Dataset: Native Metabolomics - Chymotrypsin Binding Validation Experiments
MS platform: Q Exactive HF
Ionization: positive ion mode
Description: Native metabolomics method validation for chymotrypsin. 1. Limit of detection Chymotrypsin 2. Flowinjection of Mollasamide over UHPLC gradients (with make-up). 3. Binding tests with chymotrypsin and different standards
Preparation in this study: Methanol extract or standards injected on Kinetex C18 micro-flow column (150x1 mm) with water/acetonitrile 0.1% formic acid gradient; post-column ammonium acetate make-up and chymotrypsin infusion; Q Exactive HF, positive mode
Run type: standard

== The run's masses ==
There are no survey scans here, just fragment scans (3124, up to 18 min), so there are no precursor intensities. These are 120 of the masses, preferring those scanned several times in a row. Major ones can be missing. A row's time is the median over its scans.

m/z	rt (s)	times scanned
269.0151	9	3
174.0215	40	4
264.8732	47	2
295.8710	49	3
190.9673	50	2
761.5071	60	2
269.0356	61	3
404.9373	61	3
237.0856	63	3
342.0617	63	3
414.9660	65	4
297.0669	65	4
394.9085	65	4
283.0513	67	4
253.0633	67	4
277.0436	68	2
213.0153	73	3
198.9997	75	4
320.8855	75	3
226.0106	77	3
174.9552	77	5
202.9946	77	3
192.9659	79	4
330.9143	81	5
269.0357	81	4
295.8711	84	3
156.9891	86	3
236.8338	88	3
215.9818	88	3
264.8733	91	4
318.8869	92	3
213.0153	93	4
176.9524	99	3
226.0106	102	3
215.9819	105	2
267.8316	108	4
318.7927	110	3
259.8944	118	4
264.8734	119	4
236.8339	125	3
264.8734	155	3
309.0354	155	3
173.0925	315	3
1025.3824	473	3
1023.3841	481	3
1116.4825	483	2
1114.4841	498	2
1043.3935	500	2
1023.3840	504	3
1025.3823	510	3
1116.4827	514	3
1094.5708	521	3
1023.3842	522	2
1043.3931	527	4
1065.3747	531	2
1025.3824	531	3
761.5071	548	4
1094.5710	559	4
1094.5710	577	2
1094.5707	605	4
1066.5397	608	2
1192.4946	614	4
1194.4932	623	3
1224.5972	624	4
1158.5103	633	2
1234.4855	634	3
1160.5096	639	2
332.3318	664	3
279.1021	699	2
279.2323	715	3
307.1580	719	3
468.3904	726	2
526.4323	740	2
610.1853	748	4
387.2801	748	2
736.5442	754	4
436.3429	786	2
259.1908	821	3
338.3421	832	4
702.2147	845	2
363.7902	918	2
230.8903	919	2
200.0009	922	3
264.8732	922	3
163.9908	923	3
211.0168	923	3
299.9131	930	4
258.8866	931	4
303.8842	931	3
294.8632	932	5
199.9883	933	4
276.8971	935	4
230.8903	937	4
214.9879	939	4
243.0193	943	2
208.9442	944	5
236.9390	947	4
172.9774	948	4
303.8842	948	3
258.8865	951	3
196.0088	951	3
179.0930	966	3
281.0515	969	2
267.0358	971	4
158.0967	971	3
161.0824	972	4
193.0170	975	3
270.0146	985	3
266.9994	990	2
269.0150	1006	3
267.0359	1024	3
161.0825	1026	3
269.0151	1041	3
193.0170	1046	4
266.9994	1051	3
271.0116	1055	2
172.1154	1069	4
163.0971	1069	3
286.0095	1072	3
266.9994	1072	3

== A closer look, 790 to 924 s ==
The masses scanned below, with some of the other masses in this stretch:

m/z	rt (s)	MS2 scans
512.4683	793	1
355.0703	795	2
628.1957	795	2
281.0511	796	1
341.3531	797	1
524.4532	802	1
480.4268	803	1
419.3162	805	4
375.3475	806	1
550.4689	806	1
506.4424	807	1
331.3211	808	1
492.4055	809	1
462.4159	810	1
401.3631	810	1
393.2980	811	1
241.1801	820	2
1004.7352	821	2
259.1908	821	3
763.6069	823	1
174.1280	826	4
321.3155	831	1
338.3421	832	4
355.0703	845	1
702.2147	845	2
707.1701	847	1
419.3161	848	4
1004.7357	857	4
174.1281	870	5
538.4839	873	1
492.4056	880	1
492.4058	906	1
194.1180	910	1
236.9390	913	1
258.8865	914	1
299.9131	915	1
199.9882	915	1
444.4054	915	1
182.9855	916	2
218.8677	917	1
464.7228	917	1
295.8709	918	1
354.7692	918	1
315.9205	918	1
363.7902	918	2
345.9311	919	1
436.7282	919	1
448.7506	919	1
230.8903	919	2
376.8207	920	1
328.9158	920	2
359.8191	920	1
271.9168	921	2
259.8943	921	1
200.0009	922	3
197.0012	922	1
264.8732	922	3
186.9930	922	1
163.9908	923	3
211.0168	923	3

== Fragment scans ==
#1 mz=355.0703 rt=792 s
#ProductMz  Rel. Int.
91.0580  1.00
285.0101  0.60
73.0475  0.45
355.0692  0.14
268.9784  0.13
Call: Reads as siloxane background ion. Estimated probability 0.95.

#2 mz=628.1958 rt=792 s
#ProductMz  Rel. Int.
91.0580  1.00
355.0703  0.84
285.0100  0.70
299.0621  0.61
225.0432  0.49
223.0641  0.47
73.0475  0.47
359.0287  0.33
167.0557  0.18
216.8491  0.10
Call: Reads as siloxane background ion. Estimated probability 0.95.

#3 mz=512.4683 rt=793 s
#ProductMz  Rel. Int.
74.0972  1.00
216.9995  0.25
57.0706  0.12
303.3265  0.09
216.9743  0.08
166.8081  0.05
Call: Ion formula probably C31H62NO4+. Estimated probability 0.78.
Peaks: m/z 57.0706 C4H9+

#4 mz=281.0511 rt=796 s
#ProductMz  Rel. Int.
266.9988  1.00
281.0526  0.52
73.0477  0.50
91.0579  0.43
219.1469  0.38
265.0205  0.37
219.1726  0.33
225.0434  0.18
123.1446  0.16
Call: Reads as siloxane background ion. Estimated probability 0.95.

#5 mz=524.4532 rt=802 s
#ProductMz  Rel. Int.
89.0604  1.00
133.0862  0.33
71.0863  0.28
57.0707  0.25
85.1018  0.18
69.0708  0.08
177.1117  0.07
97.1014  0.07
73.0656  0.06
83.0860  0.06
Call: Tentatively CCCCCCCCCCCCCCCCOCCOCCOCCOCCOCCOCCO or a related isomer (C28H58O7, [M+NH4]+). Estimated probability 0.67. Likely class: Organooxygen compounds.
Peaks: m/z 57.0707 C4H9+; m/z 69.0708 C5H9+; m/z 71.0863 C5H11+; m/z 73.0656 C4H9O+; m/z 83.0860 C6H11+; m/z 85.1018 C6H13+; m/z 97.1014 C7H13+

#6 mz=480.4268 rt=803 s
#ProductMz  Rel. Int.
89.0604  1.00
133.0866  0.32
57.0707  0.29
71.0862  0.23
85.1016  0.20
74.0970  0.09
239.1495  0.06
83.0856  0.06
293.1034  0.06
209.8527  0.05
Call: Tentatively 2-[2-[2-[2-(2-hexadecoxyethoxy)ethoxy]ethoxy]ethoxy]ethanol, CCCCCCCCCCCCCCCCOCCOCCOCCOCCOCCO or a related isomer (C26H54O6, [M+NH4]+). Estimated probability 0.58. Likely class: Organooxygen compounds.
Peaks: m/z 57.0707 C4H9+; m/z 71.0862 C5H11+; m/z 83.0856 C6H11+; m/z 85.1016 C6H13+; m/z 239.1495 C10H23O6+

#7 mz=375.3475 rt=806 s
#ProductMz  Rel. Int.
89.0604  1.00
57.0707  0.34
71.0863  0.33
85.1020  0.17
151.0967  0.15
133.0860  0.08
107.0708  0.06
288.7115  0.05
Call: Tentatively 1-[2-[2-(2-butoxyethoxy)ethoxy]ethoxy]dodecane, CCCCCCCCCCCCOCCOCCOCCOCCCC or a related isomer (C22H46O4, [M+H]+). Estimated probability 0.61. Likely class: Organooxygen compounds.
Peaks: m/z 57.0707 C4H9+; m/z 71.0863 C5H11+; m/z 85.1020 C6H13+; m/z 107.0708 C4H11O3+; m/z 151.0967 C6H15O4+

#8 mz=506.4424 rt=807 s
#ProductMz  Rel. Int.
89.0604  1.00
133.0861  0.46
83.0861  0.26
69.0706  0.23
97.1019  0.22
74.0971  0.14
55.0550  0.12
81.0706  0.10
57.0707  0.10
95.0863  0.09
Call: Tentatively CCCCCCCCC=CCCCCCCCCOCCOCCOCCOCCOCCO or a related isomer (C28H56O6, [M+NH4]+). Estimated probability 0.60. Likely class: Organooxygen compounds.
Peaks: m/z 55.0550 C4H7+; m/z 57.0707 C4H9+; m/z 69.0706 C5H9+; m/z 81.0706 C6H9+; m/z 83.0861 C6H11+; m/z 95.0863 C7H11+; m/z 97.1019 C7H13+

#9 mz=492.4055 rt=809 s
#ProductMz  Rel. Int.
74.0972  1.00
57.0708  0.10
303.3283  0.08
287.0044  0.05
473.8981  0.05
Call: Ion formula probably C30H54NO4+. This scan alone may not settle the call. Estimated probability 0.70.
Peaks: m/z 57.0708 C4H9+

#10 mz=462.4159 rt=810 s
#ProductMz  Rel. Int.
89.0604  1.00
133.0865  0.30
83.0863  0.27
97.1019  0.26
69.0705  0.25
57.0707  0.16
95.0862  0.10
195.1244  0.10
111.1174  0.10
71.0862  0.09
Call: Tentatively 2-[2-[2-(2-octadec-9-enoxyethoxy)ethoxy]ethoxy]ethanol, CCCCCCCCC=CCCCCCCCCOCCOCCOCCOCCO or a related isomer (C26H52O5, [M+NH4]+). Estimated probability 0.63. Likely class: Organooxygen compounds.
Peaks: m/z 57.0707 C4H9+; m/z 69.0705 C5H9+; m/z 71.0862 C5H11+; m/z 83.0863 C6H11+; m/z 95.0862 C7H11+; m/z 97.1019 C7H13+; m/z 111.1174 C8H15+; m/z 195.1244 C8H19O5+

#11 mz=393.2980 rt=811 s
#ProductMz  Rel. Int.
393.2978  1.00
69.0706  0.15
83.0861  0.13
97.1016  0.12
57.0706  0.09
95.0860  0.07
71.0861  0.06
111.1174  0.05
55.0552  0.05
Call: Likely Di(2-ethylhexyl) adipate, CCCCC(CC)COC(=O)CCCCC(=O)OCC(CC)CCCC (C22H42O4, [M+Na]+). Estimated probability 0.77. Likely class: Fatty Acyls. This ion alone may not settle the call.
Peaks: m/z 55.0552 C4H7+; m/z 57.0706 C4H9+ (*CCCC); m/z 69.0706 C5H9+; m/z 71.0861 C5H11+; m/z 83.0861 C6H11+; m/z 95.0860 C7H11+; m/z 97.1016 C7H13+; m/z 111.1174 C8H15+; m/z 393.2978 precursor

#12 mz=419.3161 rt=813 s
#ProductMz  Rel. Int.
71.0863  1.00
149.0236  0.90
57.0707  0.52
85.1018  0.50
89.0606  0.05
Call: Small ions: 149.0236 C8H5O3+, 85.1018 C6H13+, 71.0863 C5H11+. Possible markers: 149.0236 (phthalate).

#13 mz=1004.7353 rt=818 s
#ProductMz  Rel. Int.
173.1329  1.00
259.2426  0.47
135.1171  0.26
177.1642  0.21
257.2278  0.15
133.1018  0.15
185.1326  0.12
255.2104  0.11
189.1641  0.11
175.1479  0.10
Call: Ion formula probably C65H98NO7+. Estimated probability 0.54.
Peaks: m/z 133.1018 C10H13+; m/z 135.1171 C10H15+; m/z 173.1329 C13H17+; m/z 177.1642 C13H21+; m/z 185.1326 C14H17+; m/z 189.1641 C14H21+; m/z 257.2278 C19H29+; m/z 259.2426 C19H31+

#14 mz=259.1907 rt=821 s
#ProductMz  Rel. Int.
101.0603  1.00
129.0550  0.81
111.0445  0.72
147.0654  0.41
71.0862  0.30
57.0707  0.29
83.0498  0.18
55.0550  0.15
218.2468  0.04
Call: Likely Mono(2-ethylhexyl) adipate, CCCCC(CC)COC(=O)CCCCC(=O)O or a close isomer (C14H26O4, [M+H]+). Estimated probability 0.83. Likely class: Fatty Acyls.
Peaks: m/z 55.0550 C4H7+; m/z 57.0707 C4H9+; m/z 71.0862 C5H11+; m/z 83.0498 C5H7O+; m/z 101.0603 C5H9O2+; m/z 111.0445 C6H7O2+; m/z 129.0550 C6H9O3+; m/z 147.0654 C6H11O4+
Possible structures for C14H26O4 [M+H]+ (probability): Mono(2-ethylhexyl) adipate, CCCCC(CC)COC(=O)CCCCC(=O)O: 0.40; Diisobutyl adipate, CC(C)COC(=O)CCCCC(=O)OCC(C)C: 0.04; not listed: 0.56

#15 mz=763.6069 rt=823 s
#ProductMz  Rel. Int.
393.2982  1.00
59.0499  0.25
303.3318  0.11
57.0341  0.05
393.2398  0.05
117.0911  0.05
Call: Likely Di(2-ethylhexyl) adipate, CCCCC(CC)COC(=O)CCCCC(=O)OCC(CC)CCCC (C22H42O4, [2M+Na]+). Estimated probability 0.82. Likely class: Fatty Acyls. This ion alone may not settle the call.
Peaks: m/z 57.0341 C3H5O+; m/z 59.0499 C3H7O+; m/z 117.0911 C6H13O2+; m/z 393.2982 C22H42NaO4+

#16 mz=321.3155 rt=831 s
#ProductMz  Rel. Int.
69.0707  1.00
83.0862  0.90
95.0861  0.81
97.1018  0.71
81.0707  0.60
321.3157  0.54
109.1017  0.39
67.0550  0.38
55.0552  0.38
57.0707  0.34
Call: Ion C22H41O+, likely [M+H-H2O]+ of C22H42O2; structure open. Estimated probability 0.86. Likely class: Fatty Acyls.
Peaks: m/z 55.0552 C4H7+; m/z 57.0707 C4H9+; m/z 67.0550 C5H7+; m/z 69.0707 C5H9+; m/z 81.0707 C6H9+; m/z 83.0862 C6H11+; m/z 95.0861 C7H11+; m/z 97.1018 C7H13+; m/z 109.1017 C8H13+; m/z 321.3157 precursor

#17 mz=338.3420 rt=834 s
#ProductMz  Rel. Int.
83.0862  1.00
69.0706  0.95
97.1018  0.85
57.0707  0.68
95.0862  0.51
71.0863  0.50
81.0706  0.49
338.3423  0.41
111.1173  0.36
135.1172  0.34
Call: Ion C22H44NO+, likely [M+H]+ of C22H43NO; structure open. Estimated probability 0.94. Likely class: Fatty Acyls.
Peaks: m/z 57.0707 C4H9+; m/z 69.0706 C5H9+; m/z 71.0863 C5H11+; m/z 81.0706 C6H9+; m/z 83.0862 C6H11+; m/z 95.0862 C7H11+; m/z 97.1018 C7H13+; m/z 111.1173 C8H15+; m/z 135.1172 C10H15+; m/z 338.3423 precursor

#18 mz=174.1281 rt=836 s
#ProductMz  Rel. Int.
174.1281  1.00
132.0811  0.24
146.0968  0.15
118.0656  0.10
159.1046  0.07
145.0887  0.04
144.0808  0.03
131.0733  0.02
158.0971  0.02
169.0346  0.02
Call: Likely 2,2,4-Trimethyl-1,2-dihydroquinoline, CC1=CC(C)(C)Nc2ccccc21 (C12H15N, [M+H]+). Estimated probability 0.85. Likely class: Quinolines and derivatives.
Peaks: m/z 118.0656 C8H8N+; m/z 132.0811 C9H10N+; m/z 144.0808 C10H10N+; m/z 145.0887 C10H11N+•; m/z 146.0968 C10H12N+; m/z 158.0971 C11H12N+; m/z 159.1046 C11H13N+•; m/z 174.1281 precursor
Possible structures for C12H15N [M+H]+ (probability): 2,2,4-Trimethyl-1,2-dihydroquinoline, CC1=CC(C)(C)Nc2ccccc21: 0.85; not listed: 0.15

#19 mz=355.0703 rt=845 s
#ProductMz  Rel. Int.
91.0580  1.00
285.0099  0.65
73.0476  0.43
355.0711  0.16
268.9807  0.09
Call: Reads as siloxane background ion. Estimated probability 0.95.

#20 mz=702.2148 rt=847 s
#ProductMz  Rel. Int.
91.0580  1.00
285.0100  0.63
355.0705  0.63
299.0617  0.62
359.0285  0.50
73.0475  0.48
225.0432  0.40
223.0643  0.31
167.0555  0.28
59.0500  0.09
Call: Reads as siloxane background ion. Estimated probability 0.95.

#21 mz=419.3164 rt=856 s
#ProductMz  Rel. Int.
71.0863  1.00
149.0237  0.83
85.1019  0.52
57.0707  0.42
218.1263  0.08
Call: Formula candidates: C26H43O4+, score 0.89. Top candidate: [M+H]+ of C26H42O4. Assuming C26H43O4+: fragments: 149.0237 C8H5O3+, 85.1019 C6H13+, 71.0863 C5H11+, 57.0707 C4H9+. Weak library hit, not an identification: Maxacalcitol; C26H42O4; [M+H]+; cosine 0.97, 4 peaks.

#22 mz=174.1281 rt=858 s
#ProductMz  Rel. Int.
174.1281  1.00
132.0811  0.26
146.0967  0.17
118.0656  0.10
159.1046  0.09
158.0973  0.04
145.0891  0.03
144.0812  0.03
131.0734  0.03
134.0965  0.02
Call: Likely 2,2,4-Trimethyl-1,2-dihydroquinoline, CC1=CC(C)(C)Nc2ccccc21 (C12H15N, [M+H]+). Estimated probability 0.85. Likely class: Quinolines and derivatives.
Peaks: m/z 118.0656 C8H8N+; m/z 132.0811 C9H10N+; m/z 134.0965 C9H12N+; m/z 144.0812 C10H10N+; m/z 145.0891 C10H11N+•; m/z 146.0967 C10H12N+; m/z 158.0973 C11H12N+; m/z 159.1046 C11H13N+•; m/z 174.1281 precursor
Possible structures for C12H15N [M+H]+ (probability): 2,2,4-Trimethyl-1,2-dihydroquinoline, CC1=CC(C)(C)Nc2ccccc21: 0.85; not listed: 0.15

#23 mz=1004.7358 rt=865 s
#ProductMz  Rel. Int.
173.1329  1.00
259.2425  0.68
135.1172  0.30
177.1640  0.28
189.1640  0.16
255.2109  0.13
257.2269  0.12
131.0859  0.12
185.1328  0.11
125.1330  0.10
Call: Ion formula probably C65H98NO7+. Estimated probability 0.54.
Peaks: m/z 125.1330 C9H17+; m/z 131.0859 C10H11+; m/z 135.1172 C10H15+; m/z 173.1329 C13H17+; m/z 177.1640 C13H21+; m/z 185.1328 C14H17+; m/z 189.1640 C14H21+; m/z 255.2109 C19H27+; m/z 257.2269 C19H29+; m/z 259.2425 C19H31+

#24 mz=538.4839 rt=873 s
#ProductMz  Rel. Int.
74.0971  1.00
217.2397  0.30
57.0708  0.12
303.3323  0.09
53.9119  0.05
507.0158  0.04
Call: Ion formula probably C33H64NO4+. Estimated probability 0.71.
Peaks: m/z 57.0708 C4H9+; m/z 74.0971 C4H12N+

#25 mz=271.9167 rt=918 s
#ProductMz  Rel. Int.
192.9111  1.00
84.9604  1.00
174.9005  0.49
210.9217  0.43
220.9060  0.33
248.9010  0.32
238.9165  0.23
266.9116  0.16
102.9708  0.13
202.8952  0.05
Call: Reads as inorganic or metal-containing ion. Estimated probability 0.80.

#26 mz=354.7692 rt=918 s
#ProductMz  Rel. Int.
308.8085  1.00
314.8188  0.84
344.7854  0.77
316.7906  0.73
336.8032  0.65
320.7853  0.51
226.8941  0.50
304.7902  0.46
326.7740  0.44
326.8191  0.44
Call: Reads as inorganic or metal-containing ion. Estimated probability 0.80.

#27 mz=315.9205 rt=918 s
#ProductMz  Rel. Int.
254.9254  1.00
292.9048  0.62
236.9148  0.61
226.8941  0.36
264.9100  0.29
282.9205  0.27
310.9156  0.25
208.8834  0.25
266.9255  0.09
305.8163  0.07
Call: Reads as inorganic or metal-containing ion. Estimated probability 0.80.

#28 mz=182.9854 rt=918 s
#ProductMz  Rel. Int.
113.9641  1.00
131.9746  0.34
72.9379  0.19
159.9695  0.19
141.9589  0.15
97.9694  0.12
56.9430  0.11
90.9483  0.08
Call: Reads as inorganic or metal-containing ion. Estimated probability 0.80.

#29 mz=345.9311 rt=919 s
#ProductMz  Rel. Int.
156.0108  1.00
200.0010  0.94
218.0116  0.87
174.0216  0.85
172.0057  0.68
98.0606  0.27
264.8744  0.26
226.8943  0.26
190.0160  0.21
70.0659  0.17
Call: Small ions: 98.0606 C5H8NO+, 70.0659 C4H8N+. Possible markers: 70.0659 (proline immonium).

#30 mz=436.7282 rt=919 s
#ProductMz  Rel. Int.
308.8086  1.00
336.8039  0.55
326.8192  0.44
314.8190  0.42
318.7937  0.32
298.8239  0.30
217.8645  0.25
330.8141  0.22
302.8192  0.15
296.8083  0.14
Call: Reads as inorganic or metal-containing ion. Estimated probability 0.80.

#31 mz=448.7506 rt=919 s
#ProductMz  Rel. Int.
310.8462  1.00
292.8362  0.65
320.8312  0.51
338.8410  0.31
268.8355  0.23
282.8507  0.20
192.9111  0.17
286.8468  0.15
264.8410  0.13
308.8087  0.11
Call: Reads as inorganic or metal-containing ion. Estimated probability 0.80.

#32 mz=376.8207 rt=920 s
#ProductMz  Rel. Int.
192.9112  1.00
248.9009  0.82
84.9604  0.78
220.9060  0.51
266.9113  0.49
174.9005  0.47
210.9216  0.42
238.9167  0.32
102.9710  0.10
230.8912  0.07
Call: Reads as inorganic or metal-containing ion. Estimated probability 0.80.

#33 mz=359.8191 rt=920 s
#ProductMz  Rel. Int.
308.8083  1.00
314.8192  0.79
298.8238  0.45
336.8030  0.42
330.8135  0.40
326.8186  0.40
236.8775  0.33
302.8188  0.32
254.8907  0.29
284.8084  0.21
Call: Reads as inorganic or metal-containing ion. Estimated probability 0.80.

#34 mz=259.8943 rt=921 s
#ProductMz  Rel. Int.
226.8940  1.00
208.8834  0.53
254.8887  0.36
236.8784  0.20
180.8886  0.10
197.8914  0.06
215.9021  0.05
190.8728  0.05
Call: Reads as inorganic or metal-containing ion. Estimated probability 0.80.

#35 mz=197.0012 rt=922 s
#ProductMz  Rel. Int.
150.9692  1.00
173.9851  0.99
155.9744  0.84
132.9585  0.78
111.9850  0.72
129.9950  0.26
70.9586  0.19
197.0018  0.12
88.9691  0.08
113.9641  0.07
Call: Reads as inorganic or metal-containing ion. Estimated probability 0.80.

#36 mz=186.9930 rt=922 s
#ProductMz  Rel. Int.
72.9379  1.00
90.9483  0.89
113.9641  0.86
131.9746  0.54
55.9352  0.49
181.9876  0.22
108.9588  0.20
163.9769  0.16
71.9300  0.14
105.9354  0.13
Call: Reads as inorganic or metal-containing ion. Estimated probability 0.80.

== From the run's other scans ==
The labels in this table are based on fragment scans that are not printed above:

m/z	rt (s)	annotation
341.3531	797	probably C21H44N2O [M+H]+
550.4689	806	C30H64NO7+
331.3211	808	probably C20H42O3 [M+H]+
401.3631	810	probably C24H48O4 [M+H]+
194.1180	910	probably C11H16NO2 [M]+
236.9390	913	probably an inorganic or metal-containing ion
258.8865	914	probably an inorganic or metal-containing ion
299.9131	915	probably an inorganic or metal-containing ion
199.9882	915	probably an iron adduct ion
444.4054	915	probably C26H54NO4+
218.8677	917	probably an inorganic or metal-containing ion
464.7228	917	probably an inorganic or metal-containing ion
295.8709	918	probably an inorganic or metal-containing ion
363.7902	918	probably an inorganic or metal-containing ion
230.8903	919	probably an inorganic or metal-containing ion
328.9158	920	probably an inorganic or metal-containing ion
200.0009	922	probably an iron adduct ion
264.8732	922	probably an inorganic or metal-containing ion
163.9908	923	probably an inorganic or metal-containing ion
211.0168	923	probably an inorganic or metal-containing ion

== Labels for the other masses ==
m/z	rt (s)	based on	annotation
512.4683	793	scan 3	tentatively C31H62NO4+
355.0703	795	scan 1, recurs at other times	probably a siloxane background ion (perhaps background, or a peak's tail)
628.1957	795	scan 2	probably a siloxane background ion
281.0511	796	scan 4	probably a siloxane background ion
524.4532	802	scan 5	tentatively CCCCCCCCCCCCCCCCOCCOCCOCCOCCOCCOCCO or an isomer, C28H58O7 [M+NH4]+, usually a lab contaminant
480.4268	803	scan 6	tentatively 2-[2-[2-[2-(2-hexadecoxyethoxy)ethoxy]ethoxy]ethoxy]ethanol or an isomer, C26H54O6 [M+NH4]+, usually a lab contaminant
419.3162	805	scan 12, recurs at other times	unknown (perhaps background, or a peak's tail)
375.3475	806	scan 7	tentatively 1-[2-[2-(2-butoxyethoxy)ethoxy]ethoxy]dodecane or an isomer, C22H46O4 [M+H]+, usually a lab contaminant
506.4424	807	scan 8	tentatively CCCCCCCCC=CCCCCCCCCOCCOCCOCCOCCOCCO or an isomer, C28H56O6 [M+NH4]+, usually a lab contaminant
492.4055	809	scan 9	tentatively C30H54NO4+
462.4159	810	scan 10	tentatively 2-[2-[2-(2-octadec-9-enoxyethoxy)ethoxy]ethoxy]ethanol or an isomer, C26H52O5 [M+NH4]+, usually a lab contaminant
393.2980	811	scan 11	likely Di(2-ethylhexyl) adipate, C22H42O4 [M+Na]+, usually a lab contaminant
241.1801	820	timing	probably [M+H-H2O]+ of the molecule that gives 259.1908 (likely Mono(2-ethylhexyl) adipate or an isomer), usually a lab contaminant
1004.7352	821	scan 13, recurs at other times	tentatively C65H98NO7+ (perhaps background, or a peak's tail)
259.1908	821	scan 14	likely Mono(2-ethylhexyl) adipate or an isomer, C14H26O4 [M+H]+, usually a lab contaminant
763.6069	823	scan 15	likely Di(2-ethylhexyl) adipate, C22H42O4 [2M+Na]+, usually a lab contaminant
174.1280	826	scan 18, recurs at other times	likely 2,2,4-Trimethyl-1,2-dihydroquinoline, C12H15N [M+H]+, usually a lab contaminant (perhaps background, or a peak's tail)
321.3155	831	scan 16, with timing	probably [M+H-NH3]+ of the molecule that gives 338.3421 (C22H43NO)
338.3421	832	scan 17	probably C22H43NO [M+H]+
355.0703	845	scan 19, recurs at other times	probably a siloxane background ion (perhaps background, or a peak's tail)
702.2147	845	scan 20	probably a siloxane background ion
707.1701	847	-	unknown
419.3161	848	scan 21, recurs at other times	unknown (perhaps background, or a peak's tail)
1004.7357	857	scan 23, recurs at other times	tentatively C65H98NO7+ (perhaps background, or a peak's tail)
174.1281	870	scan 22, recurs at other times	likely 2,2,4-Trimethyl-1,2-dihydroquinoline, C12H15N [M+H]+, usually a lab contaminant (perhaps background, or a peak's tail)
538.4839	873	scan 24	tentatively C33H64NO4+
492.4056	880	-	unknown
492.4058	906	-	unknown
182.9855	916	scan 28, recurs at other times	probably an inorganic or metal-containing ion (perhaps background, or a peak's tail)
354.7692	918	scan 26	probably an inorganic or metal-containing ion
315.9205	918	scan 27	probably an inorganic or metal-containing ion
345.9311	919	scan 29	unknown
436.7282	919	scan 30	probably an inorganic or metal-containing ion
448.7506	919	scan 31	probably an inorganic or metal-containing ion
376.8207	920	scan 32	probably an inorganic or metal-containing ion
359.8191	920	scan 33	probably an inorganic or metal-containing ion
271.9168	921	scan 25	probably an inorganic or metal-containing ion
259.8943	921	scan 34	probably an inorganic or metal-containing ion
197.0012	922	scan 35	probably an inorganic or metal-containing ion
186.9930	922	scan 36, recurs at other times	probably an inorganic or metal-containing ion (perhaps background, or a peak's tail)

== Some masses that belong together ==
- At 821 s, 2 masses probably come from one molecule, likely Mono(2-ethylhexyl) adipate or an isomer (C14H26O4), usually a lab contaminant: 259.1908 [M+H]+ and 241.1801 [M+H-H2O]+.
- At 832 s, 2 masses probably come from one molecule, C22H43NO: 338.3421 [M+H]+ and 321.3155 [M+H-NH3]+.